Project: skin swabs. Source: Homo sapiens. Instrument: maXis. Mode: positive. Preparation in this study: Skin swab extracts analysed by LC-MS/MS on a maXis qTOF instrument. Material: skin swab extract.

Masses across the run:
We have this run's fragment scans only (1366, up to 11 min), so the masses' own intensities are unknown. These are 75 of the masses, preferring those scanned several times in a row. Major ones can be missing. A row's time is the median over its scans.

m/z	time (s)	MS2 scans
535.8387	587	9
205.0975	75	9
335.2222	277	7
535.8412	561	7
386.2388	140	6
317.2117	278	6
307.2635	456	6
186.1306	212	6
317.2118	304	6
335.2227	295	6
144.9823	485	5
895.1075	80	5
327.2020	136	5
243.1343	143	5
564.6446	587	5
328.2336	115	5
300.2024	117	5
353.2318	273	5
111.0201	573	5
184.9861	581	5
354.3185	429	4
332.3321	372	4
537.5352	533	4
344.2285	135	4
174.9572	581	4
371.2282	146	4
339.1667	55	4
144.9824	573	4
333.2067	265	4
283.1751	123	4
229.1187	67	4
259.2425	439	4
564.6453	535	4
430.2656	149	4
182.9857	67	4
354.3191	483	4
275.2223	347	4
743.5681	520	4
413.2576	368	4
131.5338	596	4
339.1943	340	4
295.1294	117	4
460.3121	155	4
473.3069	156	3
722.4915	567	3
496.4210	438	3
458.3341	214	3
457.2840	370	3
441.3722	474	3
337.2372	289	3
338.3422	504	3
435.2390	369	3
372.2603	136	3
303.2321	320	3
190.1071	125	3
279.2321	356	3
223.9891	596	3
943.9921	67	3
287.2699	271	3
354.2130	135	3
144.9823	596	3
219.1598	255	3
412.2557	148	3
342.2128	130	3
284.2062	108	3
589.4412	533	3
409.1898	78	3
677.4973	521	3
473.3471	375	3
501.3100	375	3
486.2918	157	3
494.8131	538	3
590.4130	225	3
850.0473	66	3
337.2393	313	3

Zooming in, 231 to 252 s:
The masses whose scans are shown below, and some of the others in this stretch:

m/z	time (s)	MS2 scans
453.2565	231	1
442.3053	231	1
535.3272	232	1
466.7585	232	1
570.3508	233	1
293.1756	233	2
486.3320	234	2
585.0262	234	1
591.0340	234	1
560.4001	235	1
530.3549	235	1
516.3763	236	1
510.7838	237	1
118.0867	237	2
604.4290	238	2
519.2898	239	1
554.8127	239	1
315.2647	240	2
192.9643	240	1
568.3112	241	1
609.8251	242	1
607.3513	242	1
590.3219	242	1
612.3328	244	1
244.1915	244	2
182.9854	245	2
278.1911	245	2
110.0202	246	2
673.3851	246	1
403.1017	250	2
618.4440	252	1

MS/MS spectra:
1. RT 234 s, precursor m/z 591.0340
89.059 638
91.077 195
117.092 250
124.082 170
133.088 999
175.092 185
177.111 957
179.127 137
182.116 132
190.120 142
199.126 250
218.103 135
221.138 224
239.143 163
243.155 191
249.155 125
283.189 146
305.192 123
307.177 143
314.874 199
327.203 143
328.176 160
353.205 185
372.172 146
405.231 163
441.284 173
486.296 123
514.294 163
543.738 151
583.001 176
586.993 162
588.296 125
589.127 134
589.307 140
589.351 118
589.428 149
Fragments with one fitting formula: 91.077 C4H11O2+, 89.059 C4H9O2+. Often a marker: 89.059 (polyethylene glycol unit); isomers are possible. No formula scored well. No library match.

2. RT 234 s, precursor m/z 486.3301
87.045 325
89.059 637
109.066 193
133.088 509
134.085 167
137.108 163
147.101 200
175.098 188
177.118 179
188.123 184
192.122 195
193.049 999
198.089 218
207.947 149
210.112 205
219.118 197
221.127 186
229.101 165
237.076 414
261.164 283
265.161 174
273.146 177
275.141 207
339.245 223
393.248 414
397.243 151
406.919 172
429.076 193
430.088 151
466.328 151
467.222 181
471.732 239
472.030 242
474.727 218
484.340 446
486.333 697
Losses from the precursor: HF to 466.328. Fragments with one fitting formula: 137.108 C8H13N2+, 89.059 C4H9O2+, 87.045 C4H7O2+. Often a marker: 89.059 (polyethylene glycol unit); isomers are possible. No formula scored well. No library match.

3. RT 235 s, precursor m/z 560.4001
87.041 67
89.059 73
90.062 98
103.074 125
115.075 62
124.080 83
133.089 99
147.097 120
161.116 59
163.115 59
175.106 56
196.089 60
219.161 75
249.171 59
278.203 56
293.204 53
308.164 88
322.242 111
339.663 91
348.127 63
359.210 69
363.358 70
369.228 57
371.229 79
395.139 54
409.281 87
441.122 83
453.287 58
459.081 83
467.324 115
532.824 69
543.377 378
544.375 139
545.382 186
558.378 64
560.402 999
Losses from the precursor: NH3 to 543.377. Fragments with one fitting formula: 89.059 C4H9O2+. Often a marker: 89.059 (polyethylene glycol unit); isomers are possible. No formula scored well. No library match.

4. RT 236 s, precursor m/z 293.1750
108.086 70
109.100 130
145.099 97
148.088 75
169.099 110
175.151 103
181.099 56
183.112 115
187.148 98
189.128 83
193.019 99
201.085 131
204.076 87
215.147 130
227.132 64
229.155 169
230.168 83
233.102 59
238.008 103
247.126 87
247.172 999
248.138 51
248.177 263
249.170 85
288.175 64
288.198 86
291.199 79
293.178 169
Likely formula C17H24O4 ([M+H]+, ion C17H25O4+). Estimated probability 0.81.
Peaks:
109.100 = C8H13+ (loss of C9H12O4)
145.099 = C11H13+ (loss of C6H12O4)
181.099 = C14H13+
187.148 = C14H19+ (loss of C3H6O4)
189.128 = C13H17O+ (loss of C4H8O3)
247.172 = C16H23O2+ (loss of CH2O2)

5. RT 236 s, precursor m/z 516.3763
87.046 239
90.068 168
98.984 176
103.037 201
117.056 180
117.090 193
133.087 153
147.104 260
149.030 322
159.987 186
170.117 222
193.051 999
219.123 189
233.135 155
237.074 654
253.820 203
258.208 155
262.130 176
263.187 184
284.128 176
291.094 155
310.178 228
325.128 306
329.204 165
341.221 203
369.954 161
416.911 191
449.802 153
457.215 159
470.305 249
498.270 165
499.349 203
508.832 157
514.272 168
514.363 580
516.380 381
Losses from the precursor: NH3 to 499.349. Fragments with one fitting formula: 103.037 C4H7O3+. No formula scored well. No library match.

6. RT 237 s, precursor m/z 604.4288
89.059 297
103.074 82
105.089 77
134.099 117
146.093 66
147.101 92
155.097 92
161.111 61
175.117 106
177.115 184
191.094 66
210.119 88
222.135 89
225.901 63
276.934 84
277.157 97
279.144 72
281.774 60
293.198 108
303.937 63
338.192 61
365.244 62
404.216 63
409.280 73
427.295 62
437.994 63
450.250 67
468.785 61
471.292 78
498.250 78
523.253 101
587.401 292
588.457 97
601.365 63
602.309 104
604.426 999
Losses from the precursor: NH3 to 587.401. Fragments with one fitting formula: 105.089 C5H13O2+, 89.059 C4H9O2+. Often a marker: 89.059 (polyethylene glycol unit); isomers are possible. No formula scored well. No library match.

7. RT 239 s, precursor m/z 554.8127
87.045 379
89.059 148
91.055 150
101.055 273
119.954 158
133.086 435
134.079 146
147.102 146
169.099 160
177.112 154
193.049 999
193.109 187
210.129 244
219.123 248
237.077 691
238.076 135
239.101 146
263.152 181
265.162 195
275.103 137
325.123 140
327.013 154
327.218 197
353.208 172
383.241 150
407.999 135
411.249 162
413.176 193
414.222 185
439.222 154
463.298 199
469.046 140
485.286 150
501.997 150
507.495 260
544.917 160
Fragments with one fitting formula: 134.079 C5H12NO3+, 89.059 C4H9O2+, 87.045 C4H7O2+. No formula scored well. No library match.

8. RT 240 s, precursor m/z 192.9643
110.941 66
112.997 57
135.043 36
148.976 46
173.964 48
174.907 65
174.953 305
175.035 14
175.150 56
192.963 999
Losses from the precursor: H2O to 174.953, CO2 to 148.976. No formula scored well. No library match.

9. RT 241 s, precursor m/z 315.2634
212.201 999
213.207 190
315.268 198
[M+H]+ of C17H34N2O3; best candidate, uncertain: 2-[3-(decanoylamino)propyl-dimethylazaniumyl]acetate, CCCCCCCCCC(=O)NCCC[N+](C)(C)CC(=O)[O-]. Estimated probability 0.53.
Candidates for C17H34N2O3 [M+H]+, with the chance of each:
2-[3-(decanoylamino)propyl-dimethylazaniumyl]acetate, CCCCCCCCCC(=O)NCCC[N+](C)(C)CC(=O)[O-], p=53%
none of these, p=47%
Peaks:
212.201 = C13H26NO+ (loss of C4H9NO2)

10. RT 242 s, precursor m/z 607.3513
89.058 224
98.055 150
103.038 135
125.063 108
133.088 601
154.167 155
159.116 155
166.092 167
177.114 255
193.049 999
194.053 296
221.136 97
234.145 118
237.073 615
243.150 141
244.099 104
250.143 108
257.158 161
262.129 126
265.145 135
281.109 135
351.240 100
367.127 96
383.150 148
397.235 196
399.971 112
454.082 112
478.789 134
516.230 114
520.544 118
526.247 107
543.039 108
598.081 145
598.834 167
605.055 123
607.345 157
Fragments with one fitting formula: 103.038 C4H7O3+, 89.058 C4H9O2+. Often a marker: 89.058 (polyethylene glycol unit); isomers are possible. No formula scored well. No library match.

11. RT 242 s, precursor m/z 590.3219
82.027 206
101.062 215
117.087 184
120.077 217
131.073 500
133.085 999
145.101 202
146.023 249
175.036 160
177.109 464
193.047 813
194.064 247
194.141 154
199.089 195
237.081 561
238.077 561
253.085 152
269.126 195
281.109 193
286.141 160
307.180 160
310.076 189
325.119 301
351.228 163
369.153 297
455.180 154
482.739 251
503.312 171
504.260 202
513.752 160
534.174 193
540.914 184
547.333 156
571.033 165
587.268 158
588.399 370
Ion formula probably C30H50NNaO7P+. This spectrum alone may not be enough to confirm it. Estimated probability 0.59.
Peaks:
82.027 = C2H5NNaO+
120.077 = C6H11NNa+
145.101 = C11H13+
269.126 = C12H23NaO3P+

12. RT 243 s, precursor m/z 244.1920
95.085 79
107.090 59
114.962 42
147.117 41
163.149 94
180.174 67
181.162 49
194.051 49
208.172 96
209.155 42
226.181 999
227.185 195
Likely formula C13H25NO3 ([M+H]+, ion C13H26NO3+). Estimated probability 0.95.
Peaks:
95.085 = C7H11+ (loss of C6H15NO3)
147.117 = C11H15+
163.149 = C12H19+
180.174 = C12H22N+ (loss of CH2O2 + H2O)
208.172 = C13H22NO+ (loss of 2 H2O)
209.155 = C13H21O2+ (loss of H2O + NH3)
226.181 = C13H24NO2+ (loss of H2O)

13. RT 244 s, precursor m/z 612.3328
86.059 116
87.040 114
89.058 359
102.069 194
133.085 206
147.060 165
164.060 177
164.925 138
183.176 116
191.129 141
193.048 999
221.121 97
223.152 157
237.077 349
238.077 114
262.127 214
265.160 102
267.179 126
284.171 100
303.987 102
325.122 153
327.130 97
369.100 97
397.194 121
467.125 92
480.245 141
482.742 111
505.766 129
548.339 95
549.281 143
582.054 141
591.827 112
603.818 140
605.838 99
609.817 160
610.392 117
Fragments with one fitting formula: 89.058 C4H9O2+, 86.059 C4H8NO+. Often a marker: 89.058 (polyethylene glycol unit); isomers are possible. No formula scored well. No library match.

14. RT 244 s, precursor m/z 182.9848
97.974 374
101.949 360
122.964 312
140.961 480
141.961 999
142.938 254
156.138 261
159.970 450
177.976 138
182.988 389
Reads as inorganic or metal-containing ion. A better scan would help confirm this. Estimated probability 0.76.

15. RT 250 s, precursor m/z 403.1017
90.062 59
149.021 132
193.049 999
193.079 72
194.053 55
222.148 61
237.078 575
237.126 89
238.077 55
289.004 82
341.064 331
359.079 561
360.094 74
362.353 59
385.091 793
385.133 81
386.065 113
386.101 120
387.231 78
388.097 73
[M+H]+ of C20H18O9; best candidate, uncertain: O=C(O)c1ccc(C(=O)OCCOC(=O)c2ccc(C(=O)OCCO)cc2)cc1. Estimated probability 0.55.
Candidates for C20H18O9 [M+H]+, with the chance of each:
O=C(O)c1ccc(C(=O)OCCOC(=O)c2ccc(C(=O)OCCO)cc2)cc1, p=55%
O=C(O)c1ccc(C(=O)OCCOCCOC(=O)c2ccc(C(=O)O)cc2)cc1, p=3%
none of these, p=42%
Peaks:
193.049 = C10H9O4+
237.078 = C12H13O5+ (loss of C8H6O4)
237.126 = C17H17O+ (loss of C3H2O8)
341.064 = C18H13O7+ (loss of C2H6O2)
359.079 = C18H15O8+ (loss of C2H4O)
385.091 = C20H17O8+ (loss of H2O)

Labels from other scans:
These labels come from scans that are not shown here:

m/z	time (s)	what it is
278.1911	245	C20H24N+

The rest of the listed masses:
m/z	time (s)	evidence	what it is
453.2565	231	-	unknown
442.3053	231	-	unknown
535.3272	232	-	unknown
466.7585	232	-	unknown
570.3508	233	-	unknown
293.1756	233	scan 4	probably C17H24O4 [M+H]+
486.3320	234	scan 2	unknown
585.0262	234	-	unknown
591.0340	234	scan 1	unknown
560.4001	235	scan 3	unknown
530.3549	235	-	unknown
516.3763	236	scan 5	unknown
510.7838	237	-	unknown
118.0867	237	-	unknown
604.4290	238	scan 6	unknown
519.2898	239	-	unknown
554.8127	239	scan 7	unknown
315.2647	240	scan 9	tentatively 2-[3-(decanoylamino)propyl-dimethylazaniumyl]acetate, C17H34N2O3 [M+H]+, usually a lab contaminant
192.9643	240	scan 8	unknown
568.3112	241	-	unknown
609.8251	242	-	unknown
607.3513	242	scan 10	unknown
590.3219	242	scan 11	tentatively C30H50NNaO7P+
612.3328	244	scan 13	unknown
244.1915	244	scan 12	probably C13H25NO3 [M+H]+
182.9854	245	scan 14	probably an inorganic or metal-containing ion
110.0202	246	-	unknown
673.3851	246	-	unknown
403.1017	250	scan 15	tentatively O=C(O)c1ccc(C(=O)OCCOC(=O)c2ccc(C(=O)OCCO)cc2)cc1, C20H18O9 [M+H]+, usually a lab contaminant
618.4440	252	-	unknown